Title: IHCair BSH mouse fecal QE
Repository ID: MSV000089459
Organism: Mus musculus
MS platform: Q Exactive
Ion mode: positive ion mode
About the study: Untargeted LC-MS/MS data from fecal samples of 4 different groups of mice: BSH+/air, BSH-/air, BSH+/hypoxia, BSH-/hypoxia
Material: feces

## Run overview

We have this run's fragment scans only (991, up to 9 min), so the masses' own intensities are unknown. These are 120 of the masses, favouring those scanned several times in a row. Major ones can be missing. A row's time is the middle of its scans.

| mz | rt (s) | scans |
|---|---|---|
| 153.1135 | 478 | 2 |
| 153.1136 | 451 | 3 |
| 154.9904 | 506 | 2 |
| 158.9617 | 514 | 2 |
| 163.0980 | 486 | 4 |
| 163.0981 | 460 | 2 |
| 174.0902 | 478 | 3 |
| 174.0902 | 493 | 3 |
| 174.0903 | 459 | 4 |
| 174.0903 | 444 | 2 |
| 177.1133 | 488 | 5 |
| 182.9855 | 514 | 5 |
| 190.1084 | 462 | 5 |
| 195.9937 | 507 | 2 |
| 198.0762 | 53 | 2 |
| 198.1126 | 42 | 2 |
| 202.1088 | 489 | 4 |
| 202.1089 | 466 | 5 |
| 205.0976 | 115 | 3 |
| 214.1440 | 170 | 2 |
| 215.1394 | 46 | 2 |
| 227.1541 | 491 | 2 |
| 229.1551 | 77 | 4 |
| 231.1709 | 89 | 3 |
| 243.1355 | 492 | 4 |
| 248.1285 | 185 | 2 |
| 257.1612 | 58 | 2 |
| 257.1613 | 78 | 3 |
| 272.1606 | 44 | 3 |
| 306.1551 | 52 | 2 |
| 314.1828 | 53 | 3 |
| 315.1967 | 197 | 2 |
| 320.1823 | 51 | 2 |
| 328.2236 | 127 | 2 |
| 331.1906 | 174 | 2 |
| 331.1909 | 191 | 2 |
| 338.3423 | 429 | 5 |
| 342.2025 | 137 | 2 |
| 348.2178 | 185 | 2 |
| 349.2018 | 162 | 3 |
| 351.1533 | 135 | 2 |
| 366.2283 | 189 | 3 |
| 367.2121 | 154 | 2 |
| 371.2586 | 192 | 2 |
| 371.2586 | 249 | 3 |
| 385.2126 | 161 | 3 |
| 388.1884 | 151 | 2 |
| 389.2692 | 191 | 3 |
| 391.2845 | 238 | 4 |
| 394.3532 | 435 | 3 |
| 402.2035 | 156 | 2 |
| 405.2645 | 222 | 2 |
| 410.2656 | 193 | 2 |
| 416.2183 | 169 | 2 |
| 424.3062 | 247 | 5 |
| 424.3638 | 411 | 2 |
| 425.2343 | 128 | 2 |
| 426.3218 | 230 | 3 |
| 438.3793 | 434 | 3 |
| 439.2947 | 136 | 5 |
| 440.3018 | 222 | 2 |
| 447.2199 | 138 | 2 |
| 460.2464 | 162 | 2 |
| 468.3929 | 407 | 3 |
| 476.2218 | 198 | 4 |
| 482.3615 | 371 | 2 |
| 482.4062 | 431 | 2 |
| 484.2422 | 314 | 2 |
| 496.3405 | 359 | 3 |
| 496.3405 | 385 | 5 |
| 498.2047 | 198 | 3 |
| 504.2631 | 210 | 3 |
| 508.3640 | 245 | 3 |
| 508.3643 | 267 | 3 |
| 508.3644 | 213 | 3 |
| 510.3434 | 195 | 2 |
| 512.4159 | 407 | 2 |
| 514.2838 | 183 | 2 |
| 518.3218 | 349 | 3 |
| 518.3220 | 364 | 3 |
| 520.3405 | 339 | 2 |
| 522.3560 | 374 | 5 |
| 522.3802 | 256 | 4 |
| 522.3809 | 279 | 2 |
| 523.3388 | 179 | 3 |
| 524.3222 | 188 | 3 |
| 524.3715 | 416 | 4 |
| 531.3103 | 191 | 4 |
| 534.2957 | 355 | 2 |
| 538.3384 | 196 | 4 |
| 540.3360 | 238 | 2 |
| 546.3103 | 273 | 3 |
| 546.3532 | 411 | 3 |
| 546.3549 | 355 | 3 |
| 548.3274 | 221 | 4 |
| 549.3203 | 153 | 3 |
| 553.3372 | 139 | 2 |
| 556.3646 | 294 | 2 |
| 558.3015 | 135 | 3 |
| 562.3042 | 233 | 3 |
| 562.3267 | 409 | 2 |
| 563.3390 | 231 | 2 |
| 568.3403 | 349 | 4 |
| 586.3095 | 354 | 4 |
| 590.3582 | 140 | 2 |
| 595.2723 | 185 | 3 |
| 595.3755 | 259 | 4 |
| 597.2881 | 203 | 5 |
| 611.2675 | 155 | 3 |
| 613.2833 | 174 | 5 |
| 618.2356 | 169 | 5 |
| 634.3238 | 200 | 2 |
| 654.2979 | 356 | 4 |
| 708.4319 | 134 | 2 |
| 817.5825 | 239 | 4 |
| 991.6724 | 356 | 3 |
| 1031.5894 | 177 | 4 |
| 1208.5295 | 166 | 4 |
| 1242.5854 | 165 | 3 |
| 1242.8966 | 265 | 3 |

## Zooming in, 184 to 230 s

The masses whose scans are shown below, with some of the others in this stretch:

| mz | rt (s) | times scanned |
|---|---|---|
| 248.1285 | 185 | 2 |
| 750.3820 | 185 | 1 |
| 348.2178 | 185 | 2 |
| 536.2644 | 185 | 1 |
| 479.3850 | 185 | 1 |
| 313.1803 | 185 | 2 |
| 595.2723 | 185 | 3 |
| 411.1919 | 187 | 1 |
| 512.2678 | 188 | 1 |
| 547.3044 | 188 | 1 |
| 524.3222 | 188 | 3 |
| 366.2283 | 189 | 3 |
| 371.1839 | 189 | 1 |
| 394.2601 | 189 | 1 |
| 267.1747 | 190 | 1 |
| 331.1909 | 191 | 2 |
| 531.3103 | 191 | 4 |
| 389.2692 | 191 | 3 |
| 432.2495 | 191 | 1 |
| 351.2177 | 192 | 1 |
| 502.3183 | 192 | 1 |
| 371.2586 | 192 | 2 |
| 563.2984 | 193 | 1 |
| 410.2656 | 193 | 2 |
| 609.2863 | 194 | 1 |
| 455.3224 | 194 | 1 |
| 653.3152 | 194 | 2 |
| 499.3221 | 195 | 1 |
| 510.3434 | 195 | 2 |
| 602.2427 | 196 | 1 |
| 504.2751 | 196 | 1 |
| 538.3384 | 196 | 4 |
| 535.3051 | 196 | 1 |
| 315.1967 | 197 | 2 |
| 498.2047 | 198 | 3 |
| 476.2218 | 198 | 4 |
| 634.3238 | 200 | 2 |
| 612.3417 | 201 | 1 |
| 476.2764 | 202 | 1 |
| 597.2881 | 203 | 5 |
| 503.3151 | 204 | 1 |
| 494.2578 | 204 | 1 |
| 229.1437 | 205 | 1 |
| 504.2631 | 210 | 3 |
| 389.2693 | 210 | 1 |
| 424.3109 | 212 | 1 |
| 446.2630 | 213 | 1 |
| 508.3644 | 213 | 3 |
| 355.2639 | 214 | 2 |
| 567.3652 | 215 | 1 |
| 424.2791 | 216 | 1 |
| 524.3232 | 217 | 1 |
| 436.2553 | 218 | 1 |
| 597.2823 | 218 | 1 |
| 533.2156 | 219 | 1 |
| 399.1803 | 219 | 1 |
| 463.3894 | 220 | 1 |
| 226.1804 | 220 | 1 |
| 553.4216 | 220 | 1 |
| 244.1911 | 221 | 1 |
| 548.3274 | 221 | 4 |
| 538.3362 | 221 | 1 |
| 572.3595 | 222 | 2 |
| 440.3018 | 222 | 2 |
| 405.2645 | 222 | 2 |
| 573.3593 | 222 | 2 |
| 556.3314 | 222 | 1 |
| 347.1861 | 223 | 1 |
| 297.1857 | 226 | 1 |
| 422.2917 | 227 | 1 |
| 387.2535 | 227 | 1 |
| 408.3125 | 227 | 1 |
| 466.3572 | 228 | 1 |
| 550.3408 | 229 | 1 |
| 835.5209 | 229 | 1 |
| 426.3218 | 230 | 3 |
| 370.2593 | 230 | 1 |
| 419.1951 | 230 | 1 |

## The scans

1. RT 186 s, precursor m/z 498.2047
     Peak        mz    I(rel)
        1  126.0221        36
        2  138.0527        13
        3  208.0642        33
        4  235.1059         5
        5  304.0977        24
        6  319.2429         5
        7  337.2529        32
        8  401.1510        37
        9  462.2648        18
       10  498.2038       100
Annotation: C24H33N3NaO5S+; most likely C24H33N3O5S as [M+Na]+. No structure assigned. This ion alone may not settle the call. Confidence 0.78.
Peak formulas, by exact mass: m/z 126.0221 C2H8NO3S+ | m/z 138.0527 C5H9NNaO2+ | m/z 208.0642 C7H14NO4S+ | m/z 235.1059 C10H16N2NaO3+ | m/z 337.2529 C22H31N3+• | m/z 401.1510 C19H26N2NaO4S+ | m/z 498.2038 precursor

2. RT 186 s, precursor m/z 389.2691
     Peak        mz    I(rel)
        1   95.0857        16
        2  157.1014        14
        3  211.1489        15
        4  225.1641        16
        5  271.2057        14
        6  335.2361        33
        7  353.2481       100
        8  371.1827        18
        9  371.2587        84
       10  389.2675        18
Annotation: The ion is C24H37O4+. Confidence 1.00. Class: Steroids and steroid derivatives.
Peak formulas, by exact mass: m/z 95.0857 C7H11+ | m/z 157.1014 C12H13+ | m/z 211.1489 C16H19+ | m/z 225.1641 C17H21+ | m/z 271.2057 C19H27O+ | m/z 335.2361 C24H31O+ | m/z 353.2481 C24H33O2+ | m/z 371.2587 C24H35O3+ | m/z 389.2675 precursor

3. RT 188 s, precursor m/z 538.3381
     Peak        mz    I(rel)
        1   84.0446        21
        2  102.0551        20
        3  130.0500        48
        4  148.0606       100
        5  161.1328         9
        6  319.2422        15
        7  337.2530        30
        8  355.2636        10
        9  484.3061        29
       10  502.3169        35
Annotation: C29H48NO8+; most likely C29H47NO8 as [M+H]+. No structure assigned. Confidence 0.96. Class: Steroids and steroid derivatives.
Peak formulas, by exact mass: m/z 84.0446 C4H6NO+ | m/z 102.0551 C4H8NO2+ | m/z 130.0500 C5H8NO3+ | m/z 148.0606 C5H10NO4+ | m/z 161.1328 C12H17+ | m/z 355.2636 C24H35O2+ | m/z 484.3061 C29H42NO5+ | m/z 502.3169 C29H44NO6+

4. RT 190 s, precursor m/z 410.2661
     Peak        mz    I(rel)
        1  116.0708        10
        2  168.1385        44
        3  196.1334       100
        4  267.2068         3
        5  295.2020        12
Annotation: C21H36N3O5+; most likely C21H35N3O5 as [M+H]+. No structure assigned. Confidence 0.99. Class: Carboxylic acids and derivatives.
Peak formulas, by exact mass: m/z 116.0708 C5H10NO2+ | m/z 168.1385 C10H18NO+ | m/z 196.1334 C11H18NO2+ | m/z 295.2020 C16H27N2O3+

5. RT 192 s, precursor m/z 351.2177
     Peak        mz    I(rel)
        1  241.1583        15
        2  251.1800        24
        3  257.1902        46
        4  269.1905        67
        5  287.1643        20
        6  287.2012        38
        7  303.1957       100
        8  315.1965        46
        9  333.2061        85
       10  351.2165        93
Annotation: The ion is C20H31O5+. Confidence 1.00. Class: Prenol lipids.
Peak formulas, by exact mass: m/z 241.1583 C17H21O+ | m/z 251.1800 C19H23+ | m/z 257.1902 C18H25O+ | m/z 269.1905 C19H25O+ | m/z 287.1643 C18H23O3+ | m/z 287.2012 C19H27O2+ | m/z 303.1957 C19H27O3+ | m/z 315.1965 C20H27O3+ | m/z 333.2061 C20H29O4+ | m/z 351.2165 precursor

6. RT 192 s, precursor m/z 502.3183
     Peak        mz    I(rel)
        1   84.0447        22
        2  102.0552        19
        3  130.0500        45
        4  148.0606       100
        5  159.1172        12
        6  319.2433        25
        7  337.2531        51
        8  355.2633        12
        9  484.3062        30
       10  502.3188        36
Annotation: Appears at about the same time as scan 3, and the two masses fit one molecule, C29H47NO8, as [M+H]+ there and [M+H-2H2O]+ here. The ion is then C29H44NO6+.
Peak formulas, by exact mass: m/z 102.0552 C4H8NO2+ | m/z 130.0500 C5H8NO3+ | m/z 148.0606 C5H10NO4+ | m/z 159.1172 C12H15+ | m/z 319.2433 C24H31+ | m/z 337.2531 C24H33O+ | m/z 355.2633 C24H35O2+ | m/z 484.3062 C29H42NO5+ | m/z 502.3188 precursor

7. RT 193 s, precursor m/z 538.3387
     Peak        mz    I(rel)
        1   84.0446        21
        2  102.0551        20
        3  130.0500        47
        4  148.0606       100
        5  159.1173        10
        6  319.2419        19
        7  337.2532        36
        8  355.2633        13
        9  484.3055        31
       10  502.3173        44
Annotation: [M+H]+ of C29H47NO8: Glu-CA, CC(CCC(=O)NC(CCC(=O)O)C(=O)O)C1CCC2C3C(O)CC4CC(O)CCC4(C)C3CC(O)C12C, or an isomer much like it. Confidence 0.94. Class: Steroids and steroid derivatives.
Peak formulas, by exact mass: m/z 84.0446 C4H6NO+ | m/z 102.0551 C4H8NO2+ | m/z 130.0500 C5H8NO3+ | m/z 148.0606 C5H10NO4+ | m/z 159.1173 C12H15+ | m/z 355.2633 C24H35O2+ | m/z 484.3055 C29H42NO5+ | m/z 502.3173 C29H44NO6+
Structure candidates for C29H47NO8 [M+H]+, most likely first: Glu-CA, CC(CCC(=O)NC(CCC(=O)O)C(=O)O)C1CCC2C3C(O)CC4CC(O)CCC4(C)C3CC(O)C12C 0.27 | something else 0.73

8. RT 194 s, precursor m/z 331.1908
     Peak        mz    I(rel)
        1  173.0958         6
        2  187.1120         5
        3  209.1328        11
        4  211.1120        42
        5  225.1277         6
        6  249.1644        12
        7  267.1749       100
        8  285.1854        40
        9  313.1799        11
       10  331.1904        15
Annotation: The ion is C20H27O4+. Confidence 1.00. Class: Prenol lipids.
Peak formulas, by exact mass: m/z 173.0958 C12H13O+ | m/z 187.1120 C13H15O+ | m/z 209.1328 C16H17+ | m/z 211.1120 C15H15O+ | m/z 225.1277 C16H17O+ | m/z 249.1644 C19H21+ | m/z 267.1749 C19H23O+ | m/z 285.1854 C19H25O2+ | m/z 313.1799 C20H25O3+ | m/z 331.1904 precursor

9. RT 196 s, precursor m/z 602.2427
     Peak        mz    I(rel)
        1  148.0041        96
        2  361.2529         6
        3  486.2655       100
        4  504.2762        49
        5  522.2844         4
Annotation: [M+Na]+ of C26H45NO9S2; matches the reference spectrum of CC(CCC(=O)NCCS(=O)(=O)O)C1CCC2C3CCC4CC(OS(=O)(=O)O)CCC4(C)C3CC(O)C12C. The spectrum does not separate it from CC(CCC(=O)NCCS(=O)(=O)O)C1CCC2C3C(O)CC4CC(OS(=O)(=O)O)CCC4(C)C3CCC12C.
Peak formulas, by exact mass: m/z 361.2529 C21H38NaOS+ | m/z 486.2655 C25H42O7S+• | m/z 504.2762 C26H43NNaO5S+ | m/z 522.2844 C26H45NNaO6S+

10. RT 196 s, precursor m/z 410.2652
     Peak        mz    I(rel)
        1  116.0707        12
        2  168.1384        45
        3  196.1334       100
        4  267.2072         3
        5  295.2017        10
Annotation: C21H36N3O5+; most likely C21H35N3O5 as [M+H]+. No structure assigned. Confidence 0.99. Class: Carboxylic acids and derivatives.
Peak formulas, by exact mass: m/z 116.0707 C5H10NO2+ | m/z 168.1384 C10H18NO+ | m/z 196.1334 C11H18NO2+ | m/z 295.2017 C16H27N2O3+

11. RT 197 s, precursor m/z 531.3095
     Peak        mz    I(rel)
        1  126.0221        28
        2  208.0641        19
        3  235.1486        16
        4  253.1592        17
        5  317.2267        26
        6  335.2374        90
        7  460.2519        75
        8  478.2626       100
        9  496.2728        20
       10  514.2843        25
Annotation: C26H47N2O7S+; most likely C26H43NO7S as [M+NH4]+. No structure assigned. Confidence 0.98. Class: Steroids and steroid derivatives.
Peak formulas, by exact mass: m/z 126.0221 C2H8NO3S+ | m/z 208.0641 C7H14NO4S+ | m/z 460.2519 C26H38NO4S+ | m/z 478.2626 C26H40NO5S+ | m/z 496.2728 C26H42NO6S+ | m/z 514.2843 C26H44NO7S+
Structure candidates for C26H43NO7S [M+NH4]+, most likely first: 7-oxo-taurodeoxycholate, CC(CCC(=O)NCCS(=O)(=O)O)C1CCC2C3C(=O)CC4CC(O)CCC4(C)C3CC(O)C12C 0.44 | something else 0.56

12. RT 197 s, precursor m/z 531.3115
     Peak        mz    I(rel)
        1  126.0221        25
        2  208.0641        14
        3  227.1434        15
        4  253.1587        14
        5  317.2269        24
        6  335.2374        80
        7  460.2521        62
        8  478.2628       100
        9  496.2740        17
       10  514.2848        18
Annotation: C26H47N2O7S+; most likely C26H43NO7S as [M+NH4]+. No structure assigned. Confidence 0.98. Class: Steroids and steroid derivatives.
Peak formulas, by exact mass: m/z 126.0221 C2H8NO3S+ | m/z 208.0641 C7H14NO4S+ | m/z 227.1434 C16H19O+ | m/z 460.2521 C26H38NO4S+ | m/z 478.2628 C26H40NO5S+ | m/z 496.2740 C26H42NO6S+ | m/z 514.2848 C26H44NO7S+
Structure candidates for C26H43NO7S [M+NH4]+, most likely first: 7-oxo-taurodeoxycholate, CC(CCC(=O)NCCS(=O)(=O)O)C1CCC2C3C(=O)CC4CC(O)CCC4(C)C3CC(O)C12C 0.44 | something else 0.56

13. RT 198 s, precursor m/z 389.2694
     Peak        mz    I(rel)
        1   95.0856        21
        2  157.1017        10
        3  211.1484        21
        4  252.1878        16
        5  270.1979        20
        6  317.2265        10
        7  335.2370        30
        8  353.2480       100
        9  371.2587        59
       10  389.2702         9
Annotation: The ion is C24H37O4+. Confidence 1.00. Class: Steroids and steroid derivatives.
Peak formulas, by exact mass: m/z 95.0856 C7H11+ | m/z 157.1017 C12H13+ | m/z 211.1484 C16H19+ | m/z 252.1878 C19H24+• | m/z 270.1979 C19H26O+• | m/z 317.2265 C24H29+ | m/z 335.2370 C24H31O+ | m/z 353.2480 C24H33O2+ | m/z 371.2587 C24H35O3+ | m/z 389.2702 precursor

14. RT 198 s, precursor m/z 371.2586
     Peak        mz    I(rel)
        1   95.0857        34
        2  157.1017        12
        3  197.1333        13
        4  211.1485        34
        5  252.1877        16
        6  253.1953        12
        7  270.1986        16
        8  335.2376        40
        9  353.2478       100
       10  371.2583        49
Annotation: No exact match. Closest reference: Muricholic acid, CC(CCC(=O)O)C1CCC2C3C(O)C(O)C4CC(O)CCC4(C)C3CCC12C ([M+H-2H2O]+ 373.2737), shifted by -2.0157 (-H2). That gives C24H35O3+. The scaffold is a hypothesis.
Peak formulas, by exact mass: m/z 95.0857 C7H11+ | m/z 157.1017 C12H13+ | m/z 197.1333 C15H17+ | m/z 211.1485 C16H19+ | m/z 252.1877 C19H24+• | m/z 253.1953 C19H25+ | m/z 335.2376 C24H31O+ | m/z 353.2478 C24H33O2+ | m/z 371.2583 precursor

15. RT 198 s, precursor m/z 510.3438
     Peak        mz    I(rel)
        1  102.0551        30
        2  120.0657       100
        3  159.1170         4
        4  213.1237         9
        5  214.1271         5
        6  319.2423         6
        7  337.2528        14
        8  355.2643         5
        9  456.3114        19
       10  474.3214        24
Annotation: C28H48NO7+; most likely C28H47NO7 as [M+H]+. No structure assigned. Confidence 0.95. Class: Steroids and steroid derivatives.
Peak formulas, by exact mass: m/z 102.0551 C4H8NO2+ | m/z 120.0657 C4H10NO3+ | m/z 456.3114 C28H42NO4+ | m/z 474.3214 C28H44NO5+
Structure candidates for C28H47NO7 [M+H]+, most likely first: Thr-bMCA, CC(O)C(NC(=O)CCC(C)C1CCC2C3C(O)C(O)C4CC(O)CCC4(C)C3CCC12C)C(=O)O (in silico) 0.04 | Thr-CA, CC(O)C(NC(=O)CCC(C)C1CCC2C3C(O)CC4CC(O)CCC4(C)C3CC(O)C12C)C(=O)O 0.03 | CC(CCC(=O)NC(CCO)C(=O)O)C1CCC2C3C(O)C(O)C4CC(O)CCC4(C)C3CCC12C (in silico) 0.03 | something else 0.90

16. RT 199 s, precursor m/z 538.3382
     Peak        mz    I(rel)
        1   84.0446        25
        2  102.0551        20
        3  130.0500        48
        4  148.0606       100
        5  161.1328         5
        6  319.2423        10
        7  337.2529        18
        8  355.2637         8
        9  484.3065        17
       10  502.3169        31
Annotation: C29H48NO8+; most likely C29H47NO8 as [M+H]+. No structure assigned. Confidence 0.96. Class: Steroids and steroid derivatives.
Peak formulas, by exact mass: m/z 84.0446 C4H6NO+ | m/z 102.0551 C4H8NO2+ | m/z 130.0500 C5H8NO3+ | m/z 148.0606 C5H10NO4+ | m/z 161.1328 C12H17+ | m/z 355.2637 C24H35O2+ | m/z 484.3065 C29H42NO5+ | m/z 502.3169 C29H44NO6+

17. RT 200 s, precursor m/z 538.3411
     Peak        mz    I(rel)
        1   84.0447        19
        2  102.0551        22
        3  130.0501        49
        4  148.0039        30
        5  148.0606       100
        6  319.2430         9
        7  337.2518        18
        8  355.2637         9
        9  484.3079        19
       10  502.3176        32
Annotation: C29H48NO8+; most likely C29H47NO8 as [M+H]+. No structure assigned. Confidence 0.94. Class: Steroids and steroid derivatives.
Peak formulas, by exact mass: m/z 84.0447 C4H6NO+ | m/z 102.0551 C4H8NO2+ | m/z 130.0501 C5H8NO3+ | m/z 148.0606 C5H10NO4+ | m/z 355.2637 C24H35O2+ | m/z 484.3079 C29H42NO5+ | m/z 502.3176 C29H44NO6+

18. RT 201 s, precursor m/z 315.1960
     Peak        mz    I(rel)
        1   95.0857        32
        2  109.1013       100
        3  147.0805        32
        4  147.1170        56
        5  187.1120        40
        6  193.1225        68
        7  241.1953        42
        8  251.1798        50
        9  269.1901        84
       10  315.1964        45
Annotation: The ion is C20H27O3+. Confidence 1.00.
Peak formulas, by exact mass: m/z 95.0857 C7H11+ | m/z 109.1013 C8H13+ | m/z 147.0805 C10H11O+ | m/z 147.1170 C11H15+ | m/z 187.1120 C13H15O+ | m/z 193.1225 C12H17O2+ | m/z 241.1953 C18H25+ | m/z 251.1798 C19H23+ | m/z 269.1901 C19H25O+ | m/z 315.1964 precursor

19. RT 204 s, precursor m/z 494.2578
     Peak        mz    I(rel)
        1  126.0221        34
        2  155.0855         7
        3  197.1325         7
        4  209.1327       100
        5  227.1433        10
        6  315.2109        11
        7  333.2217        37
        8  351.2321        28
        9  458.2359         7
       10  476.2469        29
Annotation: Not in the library, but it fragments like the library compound (CC(CCC(=O)NCCS(=O)(=O)O)C1CCC2C3C=CC4CC(=O)CCC4(C)C3CC(O)C12C) offset by -2.0157 = -H2. That gives C26H39NO6S ([M+H]+). The scaffold is a hypothesis.
Peak formulas, by exact mass: m/z 126.0221 C2H8NO3S+ | m/z 155.0855 C12H11+ | m/z 197.1325 C15H17+ | m/z 209.1327 C16H17+ | m/z 227.1433 C16H19O+ | m/z 315.2109 C24H27+ | m/z 333.2217 C24H29O+ | m/z 351.2321 C24H31O2+ | m/z 458.2359 C26H36NO4S+ | m/z 476.2469 C26H38NO5S+

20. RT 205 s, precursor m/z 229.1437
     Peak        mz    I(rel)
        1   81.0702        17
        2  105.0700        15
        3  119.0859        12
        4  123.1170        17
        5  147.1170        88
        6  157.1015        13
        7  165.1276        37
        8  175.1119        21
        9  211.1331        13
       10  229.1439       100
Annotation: Level 3: C12H20O4 | [M+H]+ | FA 12:2;O2 or isomer. Only the carbons, unsaturation and extra oxygens of the chain are known. Belongs to fatty acid.
Peak formulas, by exact mass: m/z 81.0702 C6H9+ | m/z 105.0700 C8H9+ | m/z 119.0859 C9H11+ | m/z 123.1170 C9H15+ | m/z 147.1170 C11H15+ | m/z 157.1015 C12H13+ | m/z 165.1276 C11H17O+ | m/z 175.1119 C12H15O+ | m/z 229.1439 precursor

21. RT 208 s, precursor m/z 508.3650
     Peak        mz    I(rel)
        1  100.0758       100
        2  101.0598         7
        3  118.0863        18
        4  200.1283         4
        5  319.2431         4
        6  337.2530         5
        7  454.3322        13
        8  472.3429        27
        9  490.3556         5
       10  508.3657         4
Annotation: C29H50NO6+; most likely C29H49NO6 as [M+H]+. No structure assigned. Confidence 0.97. Class: Steroids and steroid derivatives.
Peak formulas, by exact mass: m/z 100.0758 C5H10NO+ | m/z 101.0598 C5H9O2+ | m/z 118.0863 C5H12NO2+ | m/z 454.3322 C29H44NO3+ | m/z 472.3429 C29H46NO4+ | m/z 490.3556 C29H48NO5+ | m/z 508.3657 precursor

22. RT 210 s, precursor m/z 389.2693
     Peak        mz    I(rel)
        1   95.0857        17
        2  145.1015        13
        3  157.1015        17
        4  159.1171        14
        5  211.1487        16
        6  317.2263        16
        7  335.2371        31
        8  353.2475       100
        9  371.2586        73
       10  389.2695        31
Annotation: The ion is C24H37O4+. Confidence 1.00. Class: Steroids and steroid derivatives.
Peak formulas, by exact mass: m/z 95.0857 C7H11+ | m/z 145.1015 C11H13+ | m/z 157.1015 C12H13+ | m/z 159.1171 C12H15+ | m/z 211.1487 C16H19+ | m/z 317.2263 C24H29+ | m/z 335.2371 C24H31O+ | m/z 353.2475 C24H33O2+ | m/z 371.2586 C24H35O3+ | m/z 389.2695 precursor

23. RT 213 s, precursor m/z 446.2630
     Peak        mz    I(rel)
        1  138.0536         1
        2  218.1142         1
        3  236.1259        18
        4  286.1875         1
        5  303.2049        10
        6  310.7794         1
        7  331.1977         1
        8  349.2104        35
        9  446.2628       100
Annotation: C22H37N3NaO5+; most likely C22H37N3O5 as [M+Na]+. No structure assigned. Confidence 0.93.
Peak formulas, by exact mass: m/z 236.1259 C11H19NNaO3+ | m/z 303.2049 C16H28N2NaO2+ | m/z 349.2104 C17H30N2NaO4+ | m/z 446.2628 precursor

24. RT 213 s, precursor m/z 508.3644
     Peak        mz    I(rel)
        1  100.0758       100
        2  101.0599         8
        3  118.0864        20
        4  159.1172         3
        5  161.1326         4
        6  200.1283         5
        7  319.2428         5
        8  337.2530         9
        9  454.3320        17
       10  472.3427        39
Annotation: C29H50NO6+; most likely C29H49NO6 as [M+H]+. No structure assigned. Confidence 0.97. Class: Steroids and steroid derivatives.
Peak formulas, by exact mass: m/z 100.0758 C5H10NO+ | m/z 101.0599 C5H9O2+ | m/z 118.0864 C5H12NO2+ | m/z 200.1283 C10H18NO3+ | m/z 454.3320 C29H44NO3+ | m/z 472.3427 C29H46NO4+

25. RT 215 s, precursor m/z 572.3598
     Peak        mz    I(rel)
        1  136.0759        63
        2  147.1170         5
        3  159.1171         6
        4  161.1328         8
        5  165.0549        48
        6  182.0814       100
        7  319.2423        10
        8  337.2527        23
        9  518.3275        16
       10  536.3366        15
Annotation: C33H50NO7+; most likely C33H49NO7 as [M+H]+. No structure assigned. Confidence 0.97. Class: Steroids and steroid derivatives.
Peak formulas, by exact mass: m/z 136.0759 C8H10NO+ | m/z 147.1170 C11H15+ | m/z 159.1171 C12H15+ | m/z 161.1328 C12H17+ | m/z 165.0549 C9H9O3+ | m/z 182.0814 C9H12NO3+ | m/z 319.2423 C24H31+ | m/z 337.2527 C24H33O+ | m/z 518.3275 C33H44NO4+ | m/z 536.3366 C33H46NO5+

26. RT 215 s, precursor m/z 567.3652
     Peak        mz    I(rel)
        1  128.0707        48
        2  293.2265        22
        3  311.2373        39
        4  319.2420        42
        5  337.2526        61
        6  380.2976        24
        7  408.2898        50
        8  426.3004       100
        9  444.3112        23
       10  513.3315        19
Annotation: C30H51N2O8+; most likely C30H50N2O8 as [M+H]+. No structure assigned. Confidence 0.93. Class: Steroids and steroid derivatives.
Peak formulas, by exact mass: m/z 128.0707 C6H10NO2+ | m/z 293.2265 C22H29+ | m/z 311.2373 C22H31O+ | m/z 408.2898 C27H38NO2+ | m/z 426.3004 C27H40NO3+ | m/z 444.3112 C27H42NO4+ | m/z 513.3315 C30H45N2O5+
Structure candidates for C30H50N2O8 [M+H]+, most likely first: CC(NC(=O)CCC(C)C1CCC2C3C(O)CC4CC(O)CCC4(C)C3CC(O)C12C)C(=O)NC(CO)C(=O)O (in silico) 0.19 | CC(CCC(=O)N(C)CC(=O)NC(CO)C(=O)O)C1CCC2C3C(O)CC4CC(O)CCC4(C)C3CC(O)C12C (in silico) 0.04 | something else 0.77

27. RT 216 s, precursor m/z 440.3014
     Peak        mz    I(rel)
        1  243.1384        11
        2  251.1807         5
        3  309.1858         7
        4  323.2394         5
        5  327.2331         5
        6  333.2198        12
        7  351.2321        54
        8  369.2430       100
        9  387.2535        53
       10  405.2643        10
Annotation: C24H42NO6+; most likely C24H38O6 as [M+NH4]+. No structure assigned. Confidence 0.94. Class: Steroids and steroid derivatives.
Peak formulas, by exact mass: m/z 309.1858 C21H25O2+ | m/z 327.2331 C22H31O2+ | m/z 351.2321 C24H31O2+ | m/z 369.2430 C24H33O3+ | m/z 387.2535 C24H35O4+ | m/z 405.2643 C24H37O5+
Structure candidates for C24H38O6 [M+NH4]+, most likely first: CC(CCC(=O)O)C1CCC2C3C(=O)C(O)C4CC(O)CCC4(C)C3CC(O)C12C 0.08 | CC(CCC(=O)O)C1CCC2C3C(O)CC4CC(O)CCC4(C)C3C(O)C(=O)C12C 0.05 | something else 0.87

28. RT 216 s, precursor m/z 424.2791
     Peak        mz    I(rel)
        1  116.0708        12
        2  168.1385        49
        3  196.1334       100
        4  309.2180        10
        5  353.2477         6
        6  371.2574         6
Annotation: C22H38N3O5+; most likely C22H37N3O5 as [M+H]+. No structure assigned. Confidence 0.94.
Peak formulas, by exact mass: m/z 116.0708 C5H10NO2+ | m/z 168.1385 C10H18NO+ | m/z 196.1334 C11H18NO2+ | m/z 309.2180 C17H29N2O3+

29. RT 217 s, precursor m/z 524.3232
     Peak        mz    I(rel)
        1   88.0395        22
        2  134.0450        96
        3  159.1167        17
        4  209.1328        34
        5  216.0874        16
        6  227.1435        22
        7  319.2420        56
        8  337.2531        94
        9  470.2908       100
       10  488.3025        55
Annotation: C28H46NO8+; most likely C28H45NO8 as [M+H]+. No structure assigned. Confidence 0.96. Class: Steroids and steroid derivatives.
Peak formulas, by exact mass: m/z 88.0395 C3H6NO2+ | m/z 134.0450 C4H8NO4+ | m/z 159.1167 C12H15+ | m/z 209.1328 C16H17+ | m/z 216.0874 C9H14NO5+ | m/z 227.1435 C16H19O+ | m/z 470.2908 C28H40NO5+ | m/z 488.3025 C28H42NO6+

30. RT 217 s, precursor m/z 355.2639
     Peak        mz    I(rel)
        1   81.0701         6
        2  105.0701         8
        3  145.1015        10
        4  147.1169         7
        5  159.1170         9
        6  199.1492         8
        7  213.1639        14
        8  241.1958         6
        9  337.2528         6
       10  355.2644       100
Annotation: The ion is C24H35O2+. Confidence 1.00. Class: Steroids and steroid derivatives.
Peak formulas, by exact mass: m/z 81.0701 C6H9+ | m/z 105.0701 C8H9+ | m/z 145.1015 C11H13+ | m/z 147.1169 C11H15+ | m/z 159.1170 C12H15+ | m/z 199.1492 C15H19+ | m/z 213.1639 C16H21+ | m/z 241.1958 C18H25+ | m/z 337.2528 C24H33O+ | m/z 355.2644 precursor

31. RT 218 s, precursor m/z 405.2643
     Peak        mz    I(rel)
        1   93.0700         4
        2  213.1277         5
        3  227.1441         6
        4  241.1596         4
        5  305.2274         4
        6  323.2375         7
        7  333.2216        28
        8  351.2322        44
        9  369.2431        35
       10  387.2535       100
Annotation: Comes out with scan 27, and the two masses fit one molecule, C24H38O6, as [M+NH4]+ there and [M+H-H2O]+ here. So this ion is probably C24H37O5+.
Peak formulas, by exact mass: m/z 93.0700 C7H9+ | m/z 213.1277 C15H17O+ | m/z 241.1596 C17H21O+ | m/z 305.2274 C23H29+ | m/z 323.2375 C23H31O+ | m/z 333.2216 C24H29O+ | m/z 351.2322 C24H31O2+ | m/z 369.2431 C24H33O3+ | m/z 387.2535 C24H35O4+

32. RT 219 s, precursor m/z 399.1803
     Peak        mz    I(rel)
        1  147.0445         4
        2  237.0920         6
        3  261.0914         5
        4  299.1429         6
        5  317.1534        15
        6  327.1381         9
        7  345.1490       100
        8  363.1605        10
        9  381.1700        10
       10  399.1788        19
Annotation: The ion is C23H27O6+. Confidence 0.99.
Peak formulas, by exact mass: m/z 147.0445 C9H7O2+ | m/z 237.0920 C16H13O2+ | m/z 299.1429 C22H19O+ | m/z 317.1534 C22H21O2+ | m/z 327.1381 C23H19O2+ | m/z 345.1490 C23H21O3+ | m/z 363.1605 C23H23O4+ | m/z 381.1700 C23H25O5+ | m/z 399.1788 precursor

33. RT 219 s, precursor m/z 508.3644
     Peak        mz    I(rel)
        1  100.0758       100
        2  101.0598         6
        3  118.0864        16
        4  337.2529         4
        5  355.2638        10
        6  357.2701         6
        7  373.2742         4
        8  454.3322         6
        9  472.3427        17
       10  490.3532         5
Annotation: The ion is C29H50NO6+. Confidence 1.00. Class: Steroids and steroid derivatives.
Peak formulas, by exact mass: m/z 100.0758 C5H10NO+ | m/z 101.0598 C5H9O2+ | m/z 118.0864 C5H12NO2+ | m/z 454.3322 C29H44NO3+ | m/z 472.3427 C29H46NO4+ | m/z 490.3532 C29H48NO5+

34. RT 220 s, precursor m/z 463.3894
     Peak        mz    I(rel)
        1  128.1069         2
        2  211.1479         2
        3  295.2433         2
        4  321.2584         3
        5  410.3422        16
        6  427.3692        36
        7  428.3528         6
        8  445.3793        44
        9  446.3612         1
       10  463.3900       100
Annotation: C28H51N2O3+; most likely C28H50N2O3 as [M+H]+. No structure assigned. Confidence 0.94. Class: Steroids and steroid derivatives.
Peak formulas, by exact mass: m/z 211.1479 C16H19+ | m/z 410.3422 C28H44NO+ | m/z 427.3692 C28H47N2O+ | m/z 428.3528 C28H46NO2+ | m/z 445.3793 C28H49N2O2+ | m/z 463.3900 precursor

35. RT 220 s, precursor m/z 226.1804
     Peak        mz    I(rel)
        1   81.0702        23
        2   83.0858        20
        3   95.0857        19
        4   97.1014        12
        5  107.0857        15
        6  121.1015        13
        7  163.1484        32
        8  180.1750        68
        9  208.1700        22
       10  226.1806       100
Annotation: Level 3: related to the [M+H-H2O]+ ion of Brassylic acid, O=C(O)CCCCCCCCCCCC(=O)O, with +HN -O (-0.9840 Da). That gives C13H24NO2+. The link is tentative.
Peak formulas, by exact mass: m/z 81.0702 C6H9+ | m/z 83.0858 C6H11+ | m/z 95.0857 C7H11+ | m/z 97.1014 C7H13+ | m/z 107.0857 C8H11+ | m/z 121.1015 C9H13+ | m/z 163.1484 C12H19+ | m/z 180.1750 C12H22N+ | m/z 208.1700 C13H22NO+ | m/z 226.1806 precursor

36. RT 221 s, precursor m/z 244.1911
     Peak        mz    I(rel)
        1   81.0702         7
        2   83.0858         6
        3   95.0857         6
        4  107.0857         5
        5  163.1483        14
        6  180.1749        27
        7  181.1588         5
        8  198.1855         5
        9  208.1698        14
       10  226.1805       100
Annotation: C13H26NO3+; most likely C13H25NO3 as [M+H]+. No structure assigned. Confidence 0.99. Class: Fatty Acyls.
Peak formulas, by exact mass: m/z 81.0702 C6H9+ | m/z 83.0858 C6H11+ | m/z 95.0857 C7H11+ | m/z 107.0857 C8H11+ | m/z 163.1483 C12H19+ | m/z 180.1749 C12H22N+ | m/z 181.1588 C12H21O+ | m/z 198.1855 C12H24NO+ | m/z 208.1698 C13H22NO+ | m/z 226.1805 C13H24NO2+
Structure candidates for C13H25NO3 [M+H]+, most likely first: 13-amino-13-oxotridecanoic acid, NC(=O)CCCCCCCCCCCC(=O)O (in silico) 0.21 | something else 0.79

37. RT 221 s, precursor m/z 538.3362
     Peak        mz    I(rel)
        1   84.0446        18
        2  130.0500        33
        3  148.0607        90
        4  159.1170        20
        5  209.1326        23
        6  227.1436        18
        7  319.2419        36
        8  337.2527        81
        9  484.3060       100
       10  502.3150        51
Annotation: C29H48NO8+; most likely C29H47NO8 as [M+H]+. No structure assigned. Confidence 0.92. Class: Steroids and steroid derivatives.
Peak formulas, by exact mass: m/z 84.0446 C4H6NO+ | m/z 130.0500 C5H8NO3+ | m/z 148.0607 C5H10NO4+ | m/z 159.1170 C12H15+ | m/z 209.1326 C16H17+ | m/z 227.1436 C16H19O+ | m/z 484.3060 C29H42NO5+ | m/z 502.3150 C29H44NO6+

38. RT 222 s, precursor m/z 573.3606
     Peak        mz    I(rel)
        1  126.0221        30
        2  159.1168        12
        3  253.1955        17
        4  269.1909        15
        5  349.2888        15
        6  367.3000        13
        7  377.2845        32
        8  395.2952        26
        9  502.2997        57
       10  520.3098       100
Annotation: C29H53N2O7S+; most likely C29H49NO7S as [M+NH4]+. No structure assigned. Confidence 0.94. Class: Steroids and steroid derivatives.
Peak formulas, by exact mass: m/z 126.0221 C2H8NO3S+ | m/z 159.1168 C12H15+ | m/z 253.1955 C19H25+ | m/z 269.1909 C19H25O+ | m/z 367.3000 C26H39O+ | m/z 502.2997 C29H44NO4S+ | m/z 520.3098 C29H46NO5S+

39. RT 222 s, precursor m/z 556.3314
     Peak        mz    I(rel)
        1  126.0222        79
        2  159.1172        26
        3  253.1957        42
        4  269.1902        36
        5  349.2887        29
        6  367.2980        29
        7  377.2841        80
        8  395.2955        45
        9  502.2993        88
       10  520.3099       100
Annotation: Appears at about the same time as scan 38, and together they fit one molecule, C29H49NO7S, as [M+NH4]+ there and [M+H]+ here. The ion is then C29H50NO7S+.
Peak formulas, by exact mass: m/z 126.0222 C2H8NO3S+ | m/z 159.1172 C12H15+ | m/z 253.1957 C19H25+ | m/z 269.1902 C19H25O+ | m/z 349.2887 C26H37+ | m/z 377.2841 C27H37O+ | m/z 395.2955 C27H39O2+ | m/z 502.2993 C29H44NO4S+ | m/z 520.3099 C29H46NO5S+

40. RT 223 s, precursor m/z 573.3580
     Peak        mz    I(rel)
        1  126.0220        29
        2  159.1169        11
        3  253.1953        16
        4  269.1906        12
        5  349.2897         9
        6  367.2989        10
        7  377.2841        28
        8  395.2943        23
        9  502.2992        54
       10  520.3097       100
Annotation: C29H53N2O7S+; most likely C29H49NO7S as [M+NH4]+. No structure assigned. Confidence 0.94. Class: Steroids and steroid derivatives.
Peak formulas, by exact mass: m/z 126.0220 C2H8NO3S+ | m/z 159.1169 C12H15+ | m/z 253.1953 C19H25+ | m/z 269.1906 C19H25O+ | m/z 367.2989 C26H39O+ | m/z 502.2992 C29H44NO4S+ | m/z 520.3097 C29H46NO5S+

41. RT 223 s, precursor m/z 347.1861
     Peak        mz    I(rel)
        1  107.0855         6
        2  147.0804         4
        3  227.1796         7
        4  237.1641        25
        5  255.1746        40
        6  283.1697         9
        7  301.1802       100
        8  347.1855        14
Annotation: C20H27O5+; most likely C20H26O5 as [M+H]+. No structure assigned. Confidence 0.82.
Peak formulas, by exact mass: m/z 107.0855 C8H11+ | m/z 227.1796 C17H23+ | m/z 237.1641 C18H21+ | m/z 255.1746 C18H23O+ | m/z 283.1697 C19H23O2+ | m/z 301.1802 C19H25O3+ | m/z 347.1855 precursor

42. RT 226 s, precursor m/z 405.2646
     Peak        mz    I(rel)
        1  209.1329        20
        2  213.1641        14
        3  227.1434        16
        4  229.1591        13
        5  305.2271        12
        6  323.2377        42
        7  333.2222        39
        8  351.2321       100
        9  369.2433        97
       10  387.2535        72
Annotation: Elutes with scan 27, and the two masses fit one molecule, C24H38O6, as [M+NH4]+ there and [M+H-H2O]+ here. So this ion is probably C24H37O5+.
Peak formulas, by exact mass: m/z 209.1329 C16H17+ | m/z 213.1641 C16H21+ | m/z 227.1434 C16H19O+ | m/z 229.1591 C16H21O+ | m/z 305.2271 C23H29+ | m/z 323.2377 C23H31O+ | m/z 333.2222 C24H29O+ | m/z 351.2321 C24H31O2+ | m/z 369.2433 C24H33O3+ | m/z 387.2535 C24H35O4+

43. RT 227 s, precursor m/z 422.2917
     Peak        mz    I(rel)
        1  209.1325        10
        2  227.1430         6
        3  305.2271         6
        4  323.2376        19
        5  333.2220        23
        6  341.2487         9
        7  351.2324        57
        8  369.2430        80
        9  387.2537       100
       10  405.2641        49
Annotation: Tentatively 3a-7,12-diketo-cholanic-acid, CC(CCC(=O)O)C1CCC2C3C(=O)CC4CC(O)CCC4(C)C3CC(=O)C12C or a related isomer (C24H36O5, [M+NH4]+). Confidence 0.67. Class: Steroids and steroid derivatives.
Peak formulas, by exact mass: m/z 209.1325 C16H17+ | m/z 227.1430 C16H19O+ | m/z 305.2271 C23H29+ | m/z 323.2376 C23H31O+ | m/z 333.2220 C24H29O+ | m/z 341.2487 C23H33O2+ | m/z 351.2324 C24H31O2+ | m/z 369.2430 C24H33O3+ | m/z 387.2537 C24H35O4+ | m/z 405.2641 C24H37O5+
Structure candidates for C24H36O5 [M+NH4]+, most likely first: 3a-7,12-diketo-cholanic-acid, CC(CCC(=O)O)C1CCC2C3C(=O)CC4CC(O)CCC4(C)C3CC(=O)C12C 0.45 | something else 0.55

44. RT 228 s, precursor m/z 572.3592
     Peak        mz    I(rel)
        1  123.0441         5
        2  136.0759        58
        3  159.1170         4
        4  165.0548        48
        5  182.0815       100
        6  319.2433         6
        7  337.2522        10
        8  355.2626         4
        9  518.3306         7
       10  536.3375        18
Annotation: C33H50NO7+; most likely C33H49NO7 as [M+H]+. No structure assigned. Confidence 1.00. Class: Steroids and steroid derivatives.
Peak formulas, by exact mass: m/z 123.0441 C7H7O2+ | m/z 136.0759 C8H10NO+ | m/z 159.1170 C12H15+ | m/z 165.0548 C9H9O3+ | m/z 182.0815 C9H12NO3+ | m/z 319.2433 C24H31+ | m/z 337.2522 C24H33O+ | m/z 355.2626 C24H35O2+ | m/z 536.3375 C33H46NO5+

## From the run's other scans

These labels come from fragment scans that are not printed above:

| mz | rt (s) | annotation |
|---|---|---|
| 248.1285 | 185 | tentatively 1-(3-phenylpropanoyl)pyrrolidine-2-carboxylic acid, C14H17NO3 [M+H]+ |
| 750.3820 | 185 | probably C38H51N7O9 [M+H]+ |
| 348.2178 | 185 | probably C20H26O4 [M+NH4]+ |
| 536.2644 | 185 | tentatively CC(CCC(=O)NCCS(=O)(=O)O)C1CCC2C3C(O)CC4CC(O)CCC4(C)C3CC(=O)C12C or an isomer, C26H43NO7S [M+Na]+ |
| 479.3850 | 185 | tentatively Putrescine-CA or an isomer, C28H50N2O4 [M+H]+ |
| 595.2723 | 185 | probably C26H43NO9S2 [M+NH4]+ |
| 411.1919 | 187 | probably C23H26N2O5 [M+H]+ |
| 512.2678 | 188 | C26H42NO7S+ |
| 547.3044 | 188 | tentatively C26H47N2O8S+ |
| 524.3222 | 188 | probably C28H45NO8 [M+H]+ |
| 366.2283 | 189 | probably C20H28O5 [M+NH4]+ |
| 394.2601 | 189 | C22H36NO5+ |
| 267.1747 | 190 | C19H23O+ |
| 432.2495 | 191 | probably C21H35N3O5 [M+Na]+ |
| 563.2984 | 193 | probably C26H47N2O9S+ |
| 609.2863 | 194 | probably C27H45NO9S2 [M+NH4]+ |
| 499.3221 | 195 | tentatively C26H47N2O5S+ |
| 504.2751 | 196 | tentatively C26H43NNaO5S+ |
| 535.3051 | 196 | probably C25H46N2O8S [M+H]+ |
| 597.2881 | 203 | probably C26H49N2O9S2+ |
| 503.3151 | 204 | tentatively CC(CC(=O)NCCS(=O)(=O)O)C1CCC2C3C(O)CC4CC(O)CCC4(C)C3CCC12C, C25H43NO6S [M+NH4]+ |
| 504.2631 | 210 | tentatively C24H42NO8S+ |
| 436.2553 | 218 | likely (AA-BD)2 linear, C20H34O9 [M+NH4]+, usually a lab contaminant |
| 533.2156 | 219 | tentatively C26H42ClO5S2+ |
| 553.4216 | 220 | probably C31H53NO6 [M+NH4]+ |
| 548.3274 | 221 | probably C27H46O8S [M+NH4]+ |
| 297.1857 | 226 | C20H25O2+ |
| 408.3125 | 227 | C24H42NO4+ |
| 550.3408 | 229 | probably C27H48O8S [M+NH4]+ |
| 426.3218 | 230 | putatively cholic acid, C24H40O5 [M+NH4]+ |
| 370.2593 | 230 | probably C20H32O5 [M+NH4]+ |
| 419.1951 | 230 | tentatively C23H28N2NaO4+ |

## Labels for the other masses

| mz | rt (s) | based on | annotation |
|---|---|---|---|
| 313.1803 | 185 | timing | probably [M+H-2H2O]+ of the molecule that gives 366.2283 (C20H28O5) |
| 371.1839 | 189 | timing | probably [M+Na]+ of the molecule that gives 366.2283 (C20H28O5) |
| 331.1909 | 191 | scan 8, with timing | probably [M+H-H2O]+ of the molecule that gives 366.2283 (C20H28O5) |
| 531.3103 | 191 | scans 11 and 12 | probably C26H43NO7S [M+NH4]+ |
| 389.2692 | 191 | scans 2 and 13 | C24H37O4+ |
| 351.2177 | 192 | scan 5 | C20H31O5+ |
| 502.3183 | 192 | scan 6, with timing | probably [M+H-2H2O]+ of the molecule that gives 538.3384 (Glu-CA or an isomer) |
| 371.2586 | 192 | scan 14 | C24H35O3+ |
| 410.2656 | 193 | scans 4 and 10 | probably C21H35N3O5 [M+H]+ |
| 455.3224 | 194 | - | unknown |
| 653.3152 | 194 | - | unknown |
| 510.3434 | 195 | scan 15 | probably C28H47NO7 [M+H]+ |
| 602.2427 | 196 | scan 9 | putatively CC(CCC(=O)NCCS(=O)(=O)O)C1CCC2C3CCC4CC(OS(=O)(=O)O)CCC4(C)C3CC(O)C12C or an isomer, C26H45NO9S2 [M+Na]+ |
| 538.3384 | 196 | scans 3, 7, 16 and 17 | Glu-CA or an isomer, C29H47NO8 [M+H]+ |
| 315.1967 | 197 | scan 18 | C20H27O3+ |
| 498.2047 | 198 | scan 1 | probably C24H33N3O5S [M+Na]+ |
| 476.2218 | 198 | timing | probably [M+H]+ of the molecule that gives 498.2047 (C24H33N3O5S) |
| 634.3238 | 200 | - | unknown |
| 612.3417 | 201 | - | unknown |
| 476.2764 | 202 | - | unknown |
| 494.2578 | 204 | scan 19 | probably C26H39NO6S [M+H]+ |
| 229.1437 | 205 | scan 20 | tentatively FA 12:2;O2 or an isomer, C12H20O4 [M+H]+ |
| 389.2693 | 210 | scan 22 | C24H37O4+ |
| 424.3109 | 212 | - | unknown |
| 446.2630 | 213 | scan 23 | probably C22H37N3O5 [M+Na]+ |
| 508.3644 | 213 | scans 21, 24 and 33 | probably C29H49NO6 [M+H]+ |
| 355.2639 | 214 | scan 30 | C24H35O2+ |
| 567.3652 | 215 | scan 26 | probably C30H50N2O8 [M+H]+ |
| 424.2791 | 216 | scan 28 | probably C22H37N3O5 [M+H]+ |
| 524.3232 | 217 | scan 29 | probably C28H45NO8 [M+H]+ |
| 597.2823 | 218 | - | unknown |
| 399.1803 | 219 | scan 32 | C23H27O6+ |
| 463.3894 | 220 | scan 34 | probably C28H50N2O3 [M+H]+ |
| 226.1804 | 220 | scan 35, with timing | probably [M+H-H2O]+ of the molecule that gives 244.1911 (C13H25NO3) |
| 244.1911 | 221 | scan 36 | probably C13H25NO3 [M+H]+ |
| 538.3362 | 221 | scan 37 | probably C29H47NO8 [M+H]+ |
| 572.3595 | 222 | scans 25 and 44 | probably C33H49NO7 [M+H]+ |
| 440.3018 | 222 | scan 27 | probably C24H38O6 [M+NH4]+ |
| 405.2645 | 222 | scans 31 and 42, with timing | probably [M+H]+ of the molecule that gives 422.2917 (tentatively 3a-7,12-diketo-cholanic-acid or an isomer) |
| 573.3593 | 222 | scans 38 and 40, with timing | probably [M+NH4]+ of the molecule that gives 556.3314 (C29H49NO7S) |
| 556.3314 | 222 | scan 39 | probably C29H49NO7S [M+H]+ |
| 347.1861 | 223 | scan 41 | probably C20H26O5 [M+H]+ |
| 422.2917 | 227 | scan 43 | tentatively 3a-7,12-diketo-cholanic-acid or an isomer, C24H36O5 [M+NH4]+ |
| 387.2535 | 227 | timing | probably [M+H-H2O]+ of the molecule that gives 422.2917 (tentatively 3a-7,12-diketo-cholanic-acid or an isomer) |
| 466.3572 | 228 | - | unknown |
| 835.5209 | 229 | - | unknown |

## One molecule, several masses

- At 189 s, 4 masses probably come from one molecule, C20H28O5: 366.2283 [M+NH4]+, 371.1839 [M+Na]+, 331.1909 [M+H-H2O]+ and 313.1803 [M+H-2H2O]+.
- At 196 s, 2 masses probably come from one molecule, Glu-CA or an isomer (C29H47NO8): 538.3384 [M+H]+ and 502.3183 [M+H-2H2O]+.
- At 198 s, 2 masses probably come from one molecule, C24H33N3O5S: 498.2047 [M+Na]+ and 476.2218 [M+H]+.
- At 221 s, 2 masses probably come from one molecule, C13H25NO3: 244.1911 [M+H]+ and 226.1804 [M+H-H2O]+.
- At 222 s, 2 masses probably come from one molecule, C29H49NO7S: 556.3314 [M+H]+ and 573.3593 [M+NH4]+.
- At 227 s, 3 masses probably come from one molecule, tentatively 3a-7,12-diketo-cholanic-acid or an isomer (C24H36O5): 422.2917 [M+NH4]+, 405.2645 [M+H]+ and 387.2535 [M+H-H2O]+.